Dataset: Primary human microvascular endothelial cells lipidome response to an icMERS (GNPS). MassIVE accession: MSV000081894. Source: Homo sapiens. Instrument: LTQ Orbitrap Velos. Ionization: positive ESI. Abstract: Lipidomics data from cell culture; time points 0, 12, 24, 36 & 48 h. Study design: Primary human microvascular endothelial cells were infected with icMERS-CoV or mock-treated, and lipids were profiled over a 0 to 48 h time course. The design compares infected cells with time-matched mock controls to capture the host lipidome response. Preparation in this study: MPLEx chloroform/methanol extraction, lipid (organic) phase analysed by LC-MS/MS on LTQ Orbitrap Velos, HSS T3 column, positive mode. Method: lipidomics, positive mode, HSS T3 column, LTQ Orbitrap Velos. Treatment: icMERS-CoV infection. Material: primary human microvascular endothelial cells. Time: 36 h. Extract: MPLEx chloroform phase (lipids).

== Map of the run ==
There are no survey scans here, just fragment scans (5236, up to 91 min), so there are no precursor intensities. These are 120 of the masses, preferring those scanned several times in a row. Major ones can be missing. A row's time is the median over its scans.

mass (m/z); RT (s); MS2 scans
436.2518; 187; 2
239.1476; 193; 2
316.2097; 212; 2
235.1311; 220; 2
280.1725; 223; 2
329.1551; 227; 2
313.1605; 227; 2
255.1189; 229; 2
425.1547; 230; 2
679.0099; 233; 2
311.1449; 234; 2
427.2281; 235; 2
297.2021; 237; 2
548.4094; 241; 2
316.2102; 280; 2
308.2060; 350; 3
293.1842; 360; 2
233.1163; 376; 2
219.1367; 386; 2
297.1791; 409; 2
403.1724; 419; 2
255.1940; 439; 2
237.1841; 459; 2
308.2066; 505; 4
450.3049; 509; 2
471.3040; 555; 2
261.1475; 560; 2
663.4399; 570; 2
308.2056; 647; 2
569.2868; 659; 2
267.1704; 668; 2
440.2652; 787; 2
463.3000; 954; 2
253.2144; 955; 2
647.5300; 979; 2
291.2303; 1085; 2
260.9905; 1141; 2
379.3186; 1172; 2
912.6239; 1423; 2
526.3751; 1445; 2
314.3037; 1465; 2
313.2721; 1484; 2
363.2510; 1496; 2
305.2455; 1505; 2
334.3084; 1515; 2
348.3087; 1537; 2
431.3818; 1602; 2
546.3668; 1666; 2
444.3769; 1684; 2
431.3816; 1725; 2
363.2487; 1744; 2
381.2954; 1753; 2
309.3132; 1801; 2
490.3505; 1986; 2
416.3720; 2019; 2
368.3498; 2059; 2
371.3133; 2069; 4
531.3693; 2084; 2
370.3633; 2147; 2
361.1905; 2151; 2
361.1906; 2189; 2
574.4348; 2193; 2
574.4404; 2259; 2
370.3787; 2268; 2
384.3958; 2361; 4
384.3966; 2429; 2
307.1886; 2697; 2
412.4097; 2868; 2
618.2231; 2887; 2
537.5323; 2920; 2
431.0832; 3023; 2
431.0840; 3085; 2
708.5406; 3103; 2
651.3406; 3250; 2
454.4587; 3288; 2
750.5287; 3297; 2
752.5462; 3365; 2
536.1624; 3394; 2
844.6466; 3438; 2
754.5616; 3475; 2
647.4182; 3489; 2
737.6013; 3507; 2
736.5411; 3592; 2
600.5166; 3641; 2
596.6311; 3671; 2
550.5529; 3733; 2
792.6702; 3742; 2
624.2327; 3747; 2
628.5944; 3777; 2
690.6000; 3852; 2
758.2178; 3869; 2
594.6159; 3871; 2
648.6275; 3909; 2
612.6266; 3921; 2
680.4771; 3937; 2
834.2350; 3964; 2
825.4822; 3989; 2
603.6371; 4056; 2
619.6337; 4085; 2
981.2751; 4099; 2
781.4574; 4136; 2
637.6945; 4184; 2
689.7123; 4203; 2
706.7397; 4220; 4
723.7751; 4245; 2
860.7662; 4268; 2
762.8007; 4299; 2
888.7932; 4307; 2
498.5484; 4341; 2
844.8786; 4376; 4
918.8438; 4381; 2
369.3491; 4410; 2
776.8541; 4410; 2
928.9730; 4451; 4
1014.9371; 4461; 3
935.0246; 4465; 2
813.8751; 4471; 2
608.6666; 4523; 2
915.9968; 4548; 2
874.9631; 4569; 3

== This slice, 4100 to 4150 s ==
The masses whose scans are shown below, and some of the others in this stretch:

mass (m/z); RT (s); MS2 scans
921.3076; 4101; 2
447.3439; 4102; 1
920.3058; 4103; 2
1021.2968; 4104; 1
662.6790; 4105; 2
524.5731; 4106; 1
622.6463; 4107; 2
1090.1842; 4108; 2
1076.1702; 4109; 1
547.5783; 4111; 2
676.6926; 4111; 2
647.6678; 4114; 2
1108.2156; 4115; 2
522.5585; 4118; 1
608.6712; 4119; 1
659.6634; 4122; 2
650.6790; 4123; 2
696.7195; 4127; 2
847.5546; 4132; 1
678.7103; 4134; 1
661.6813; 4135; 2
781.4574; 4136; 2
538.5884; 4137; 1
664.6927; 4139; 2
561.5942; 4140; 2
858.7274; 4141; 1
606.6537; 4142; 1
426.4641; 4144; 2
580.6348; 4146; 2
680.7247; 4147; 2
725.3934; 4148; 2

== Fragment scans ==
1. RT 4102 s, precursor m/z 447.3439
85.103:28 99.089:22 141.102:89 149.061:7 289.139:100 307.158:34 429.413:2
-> Tentative composition C28H47O4+. A better scan would help confirm this. Some main peaks are unassigned, so the spectrum may be mixed.

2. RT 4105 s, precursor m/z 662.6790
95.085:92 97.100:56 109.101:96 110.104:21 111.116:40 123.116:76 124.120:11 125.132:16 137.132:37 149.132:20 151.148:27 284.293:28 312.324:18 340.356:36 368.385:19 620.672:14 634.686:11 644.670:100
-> The ion is best explained as C44H88NO2+.
Assigned peaks: 95.085: C7H11+; 97.100: C7H13+; 109.101: C8H13+; 111.116: C8H15+; 123.116: C9H15+; 125.132: C9H17+; 137.132: C10H17+; 149.132: C11H17+; 151.148: C11H19+; 284.293: C18H38NO+; 312.324: C20H42NO+; 340.356: C22H46NO+; 368.385: C24H50NO+; 634.686: C43H88NO+ loss of CO; 644.670: C44H86NO+ loss of H2O

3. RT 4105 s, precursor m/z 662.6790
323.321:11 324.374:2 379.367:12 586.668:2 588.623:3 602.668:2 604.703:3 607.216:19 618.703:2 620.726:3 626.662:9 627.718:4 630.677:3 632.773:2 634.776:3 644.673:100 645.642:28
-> Tentative composition C44H88NO2+.

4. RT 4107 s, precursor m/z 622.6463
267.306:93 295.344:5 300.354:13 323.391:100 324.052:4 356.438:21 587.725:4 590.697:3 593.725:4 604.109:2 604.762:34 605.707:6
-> Tentative composition C41H84NO2+. A better scan would help confirm this.

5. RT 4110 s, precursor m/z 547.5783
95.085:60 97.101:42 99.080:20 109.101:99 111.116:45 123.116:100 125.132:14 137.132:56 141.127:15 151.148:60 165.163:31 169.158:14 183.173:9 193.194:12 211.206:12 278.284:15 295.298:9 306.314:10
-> Tentative composition C38H75O+. Estimated probability 0.62.
Assigned peaks: 95.085: C7H11+; 97.101: C7H13+; 99.080: C6H11O+; 109.101: C8H13+; 111.116: C8H15+; 123.116: C9H15+; 125.132: C9H17+; 137.132: C10H17+; 141.127: C9H17O+; 151.148: C11H19+; 165.163: C12H21+; 169.158: C11H21O+; 183.173: C12H23O+; 193.194: C14H25+; 295.298: C20H39O+

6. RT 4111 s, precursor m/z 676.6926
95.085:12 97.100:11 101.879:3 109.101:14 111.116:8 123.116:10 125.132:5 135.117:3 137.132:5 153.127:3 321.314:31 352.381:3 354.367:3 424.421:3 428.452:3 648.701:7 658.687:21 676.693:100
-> Tentative composition C45H90NO2+. Estimated probability 0.51.
Assigned peaks: 95.085: C7H11+; 97.100: C7H13+; 109.101: C8H13+; 111.116: C8H15+; 123.116: C9H15+; 125.132: C9H17+; 135.117: C10H15+; 137.132: C10H17+; 153.127: C10H17O+; 321.314: C22H41O+; 648.701: C44H90NO+ loss of CO; 658.687: C45H88NO+ loss of H2O; 676.693: precursor

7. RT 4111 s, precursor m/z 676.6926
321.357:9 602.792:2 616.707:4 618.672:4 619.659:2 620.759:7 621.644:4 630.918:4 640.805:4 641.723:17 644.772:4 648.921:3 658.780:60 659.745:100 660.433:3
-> Tentative composition C45H90NO2+. A better scan would help confirm this. Some main peaks are unassigned, so the spectrum may be mixed.

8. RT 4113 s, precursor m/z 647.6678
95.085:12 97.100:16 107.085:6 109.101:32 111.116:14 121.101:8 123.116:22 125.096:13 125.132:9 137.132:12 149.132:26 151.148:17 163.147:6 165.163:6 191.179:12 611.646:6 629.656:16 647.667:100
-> Ion C44H87O2+, likely [M+H]+ of C44H86O2; structure open. Estimated probability 0.81.
Assigned peaks: 95.085: C7H11+; 97.100: C7H13+; 107.085: C8H11+; 109.101: C8H13+; 111.116: C8H15+; 121.101: C9H13+; 123.116: C9H15+; 125.096: C8H13O+; 125.132: C9H17+; 137.132: C10H17+; 149.132: C11H17+; 151.148: C11H19+; 163.147: C12H19+; 165.163: C12H21+; 191.179: C14H23+; 611.646: C44H83+ loss of 2 H2O; 629.656: C44H85O+ loss of H2O; 647.667: precursor

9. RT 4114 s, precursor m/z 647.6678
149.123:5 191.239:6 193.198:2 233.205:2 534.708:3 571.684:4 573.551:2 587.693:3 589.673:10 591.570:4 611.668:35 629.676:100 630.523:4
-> Likely inorganic or metal-containing ion. Estimated probability 0.65.

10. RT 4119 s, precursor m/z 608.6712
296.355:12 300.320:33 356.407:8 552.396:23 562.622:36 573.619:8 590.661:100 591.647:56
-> Likely inorganic or metal-containing ion. Estimated probability 0.65.

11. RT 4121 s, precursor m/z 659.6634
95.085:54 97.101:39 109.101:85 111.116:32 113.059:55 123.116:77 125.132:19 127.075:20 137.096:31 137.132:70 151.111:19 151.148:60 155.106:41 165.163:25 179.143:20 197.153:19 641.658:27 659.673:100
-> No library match. Candidate ion formulas, none certain: C45H87O2+ 0.55. Under C45H87O2+: assigned ions: 641.658 C45H85O+, 197.153 C12H21O2+, 179.143 C12H19O+, 165.163 C12H21+, 155.106 C9H15O2+, 151.148 C11H19+, 151.111 C10H15O+, 137.132 C10H17+, 137.096 C9H13O+, 127.075 C7H11O2+, 125.132 C9H17+, 123.116 C9H15+, 113.059 C6H9O2+, 111.116 C8H15+, 109.101 C8H13+, 97.101 C7H13+, 95.085 C7H11+.

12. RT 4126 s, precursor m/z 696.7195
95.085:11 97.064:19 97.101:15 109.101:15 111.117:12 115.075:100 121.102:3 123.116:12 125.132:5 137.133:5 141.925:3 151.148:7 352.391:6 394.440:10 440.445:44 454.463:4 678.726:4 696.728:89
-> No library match. Candidate ion formulas, none certain: C45H94NO3+ 0.74. Under C45H94NO3+: fragments: 440.445 C28H58NO2+, 394.440 C27H56N+, 352.391 C24H50N+, 151.148 C11H19+, 137.133 C10H17+, 125.132 C9H17+, 123.116 C9H15+, 115.075 C6H11O2+, 111.117 C8H15+, 109.101 C8H13+, 97.101 C7H13+, 97.064 C6H9O+, 95.085 C7H11+.

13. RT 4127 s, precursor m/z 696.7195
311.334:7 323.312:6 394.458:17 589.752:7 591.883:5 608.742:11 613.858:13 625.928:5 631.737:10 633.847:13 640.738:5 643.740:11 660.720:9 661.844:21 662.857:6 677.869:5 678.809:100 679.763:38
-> Likely inorganic or metal-containing ion. Estimated probability 0.65.

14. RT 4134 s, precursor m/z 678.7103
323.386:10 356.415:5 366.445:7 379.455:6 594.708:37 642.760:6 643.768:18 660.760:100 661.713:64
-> Tentative composition C45H92NO2+. A better scan would help confirm this.

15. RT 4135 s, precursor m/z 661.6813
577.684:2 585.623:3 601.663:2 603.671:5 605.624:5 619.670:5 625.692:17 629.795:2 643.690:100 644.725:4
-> Likely inorganic or metal-containing ion. Estimated probability 0.65.

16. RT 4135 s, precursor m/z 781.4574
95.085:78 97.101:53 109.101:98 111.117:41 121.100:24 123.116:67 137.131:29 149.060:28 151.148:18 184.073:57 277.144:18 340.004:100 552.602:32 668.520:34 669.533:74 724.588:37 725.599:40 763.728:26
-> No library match. Formula: undetermined. Small ions: 151.148 C11H19+, 137.131 C10H17+, 123.116 C9H15+, 121.100 C9H13+, 111.117 C8H15+, 109.101 C8H13+, 97.101 C7H13+, 95.085 C7H11+.

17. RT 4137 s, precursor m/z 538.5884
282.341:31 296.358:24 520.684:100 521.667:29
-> Likely inorganic or metal-containing ion. A better scan would help confirm this. Estimated probability 0.78.

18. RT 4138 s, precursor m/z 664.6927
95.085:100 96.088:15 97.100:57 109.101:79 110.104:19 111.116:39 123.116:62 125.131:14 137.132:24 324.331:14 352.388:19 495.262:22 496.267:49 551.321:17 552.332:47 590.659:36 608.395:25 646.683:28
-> Composition C44H90NO2+; not identified further. Estimated probability 0.93.
Assigned peaks: 95.085: C7H11+; 97.100: C7H13+; 109.101: C8H13+; 111.116: C8H15+; 123.116: C9H15+; 125.131: C9H17+; 137.132: C10H17+; 590.659: C41H84N+ loss of C3H6O2; 646.683: C44H88NO+ loss of H2O

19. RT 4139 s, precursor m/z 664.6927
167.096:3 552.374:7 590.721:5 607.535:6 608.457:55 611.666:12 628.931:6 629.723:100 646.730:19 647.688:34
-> Likely inorganic or metal-containing ion. Estimated probability 0.80.

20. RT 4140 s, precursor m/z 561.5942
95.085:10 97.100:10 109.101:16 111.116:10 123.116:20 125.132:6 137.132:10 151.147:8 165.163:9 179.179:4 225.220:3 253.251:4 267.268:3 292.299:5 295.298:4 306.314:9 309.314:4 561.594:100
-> Tentative composition C39H77O+. Estimated probability 0.57.
Assigned peaks: 95.085: C7H11+; 97.100: C7H13+; 109.101: C8H13+; 111.116: C8H15+; 123.116: C9H15+; 125.132: C9H17+; 137.132: C10H17+; 151.147: C11H19+; 165.163: C12H21+; 179.179: C13H23+; 225.220: C15H29O+; 253.251: C17H33O+; 267.268: C18H35O+; 295.298: C20H39O+; 309.314: C21H41O+; 561.594: precursor
Ranked candidates for C39H76O [M+H]+: nonatriacont-30-en-2-one, CCCCCCCCC=CCCCCCCCCCCCCCCCCCCCCCCCCCCCC(C)=O 35%; other 65%

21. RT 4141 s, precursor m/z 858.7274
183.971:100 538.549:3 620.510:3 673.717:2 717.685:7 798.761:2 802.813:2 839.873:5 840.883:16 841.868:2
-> Tentative composition C50H101NO7P+. A better scan would help confirm this. Some main peaks are unassigned, so the spectrum may be mixed.

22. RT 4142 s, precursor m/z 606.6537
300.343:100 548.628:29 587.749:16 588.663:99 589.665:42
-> Likely inorganic or metal-containing ion. Estimated probability 0.65.

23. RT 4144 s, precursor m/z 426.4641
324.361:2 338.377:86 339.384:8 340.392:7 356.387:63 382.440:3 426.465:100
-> Composition C28H60NO+; not identified further. Estimated probability 0.98.
Assigned peaks: 338.377: C23H48N+ loss of C5H12O; 340.392: C23H50N+ loss of C5H10O; 356.387: C23H50NO+ loss of C5H10; 426.465: precursor

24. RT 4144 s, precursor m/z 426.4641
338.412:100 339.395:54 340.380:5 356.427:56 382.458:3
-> Composition C28H60NO+; not identified further. A better scan would help confirm this.

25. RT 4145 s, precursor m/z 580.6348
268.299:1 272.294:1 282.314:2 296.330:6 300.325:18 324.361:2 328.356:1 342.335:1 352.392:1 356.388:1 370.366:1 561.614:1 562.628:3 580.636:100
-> Ion C39H82NO+, likely [M+H]+ of C39H81NO; structure open. Estimated probability 0.74. Class: Organonitrogen compounds.
Assigned peaks: 268.299: C18H38N+; 272.294: C17H38NO+; 282.314: C19H40N+; 296.330: C20H42N+; 300.325: C19H42NO+; 324.361: C22H46N+; 328.356: C21H46NO+; 352.392: C24H50N+; 356.388: C23H50NO+; 562.628: C39H80N+ loss of H2O; 580.636: precursor

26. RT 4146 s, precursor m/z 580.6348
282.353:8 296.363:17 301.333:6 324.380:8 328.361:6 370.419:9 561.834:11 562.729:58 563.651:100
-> Composition C39H82NO+; not identified further. A better scan would help confirm this.

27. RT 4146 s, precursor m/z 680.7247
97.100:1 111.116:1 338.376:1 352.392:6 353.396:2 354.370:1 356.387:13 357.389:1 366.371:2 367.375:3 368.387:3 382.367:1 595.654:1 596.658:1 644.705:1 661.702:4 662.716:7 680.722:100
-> Likely inorganic or metal-containing ion. A better scan would help confirm this. Estimated probability 0.72.

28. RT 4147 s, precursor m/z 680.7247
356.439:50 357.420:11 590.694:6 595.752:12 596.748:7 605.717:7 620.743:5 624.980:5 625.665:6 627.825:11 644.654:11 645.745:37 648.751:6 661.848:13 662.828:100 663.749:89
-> Likely inorganic or metal-containing ion. A better scan would help confirm this. Estimated probability 0.74.

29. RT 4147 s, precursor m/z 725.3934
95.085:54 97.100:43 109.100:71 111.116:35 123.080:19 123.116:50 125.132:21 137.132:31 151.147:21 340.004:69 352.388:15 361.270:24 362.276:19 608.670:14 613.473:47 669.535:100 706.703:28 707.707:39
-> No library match. Formula: undetermined. Small ions: 151.147 C11H19+, 137.132 C10H17+, 125.132 C9H17+, 123.116 C9H15+, 123.080 C8H11O+, 111.116 C8H15+, 109.100 C8H13+, 97.100 C7H13+, 95.085 C7H11+.

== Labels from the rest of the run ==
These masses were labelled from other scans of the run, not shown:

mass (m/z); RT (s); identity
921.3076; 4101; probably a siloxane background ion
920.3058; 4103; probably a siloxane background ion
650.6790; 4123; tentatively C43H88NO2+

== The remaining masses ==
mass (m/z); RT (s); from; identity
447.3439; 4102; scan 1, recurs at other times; tentatively C28H47O4+ (the spectrum may be mixed) (perhaps background, or a peak's tail)
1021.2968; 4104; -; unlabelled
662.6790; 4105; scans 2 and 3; C44H88NO2+
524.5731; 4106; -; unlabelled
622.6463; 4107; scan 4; tentatively C41H84NO2+
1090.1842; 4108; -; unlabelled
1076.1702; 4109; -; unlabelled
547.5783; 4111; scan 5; tentatively C38H75O+
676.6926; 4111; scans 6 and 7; tentatively C45H90NO2+
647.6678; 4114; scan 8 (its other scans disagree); probably C44H86O2 [M+H]+
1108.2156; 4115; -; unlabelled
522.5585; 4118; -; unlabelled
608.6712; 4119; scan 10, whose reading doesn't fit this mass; unlabelled
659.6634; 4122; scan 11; unlabelled
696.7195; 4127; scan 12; unlabelled
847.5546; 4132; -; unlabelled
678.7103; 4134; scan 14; tentatively C45H92NO2+
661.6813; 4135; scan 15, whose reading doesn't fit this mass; unlabelled
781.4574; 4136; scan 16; unlabelled
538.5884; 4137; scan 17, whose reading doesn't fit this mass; unlabelled
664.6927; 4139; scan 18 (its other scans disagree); C44H90NO2+
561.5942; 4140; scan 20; tentatively C39H77O+
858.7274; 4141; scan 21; tentatively C50H101NO7P+ (the spectrum may be mixed)
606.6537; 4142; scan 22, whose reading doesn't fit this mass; unlabelled
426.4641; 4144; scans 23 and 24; C28H60NO+
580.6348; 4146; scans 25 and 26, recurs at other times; probably C39H81NO [M+H]+ (perhaps background, or a peak's tail)
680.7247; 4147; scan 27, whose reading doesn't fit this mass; unlabelled
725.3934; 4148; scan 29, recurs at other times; unlabelled (perhaps background, or a peak's tail)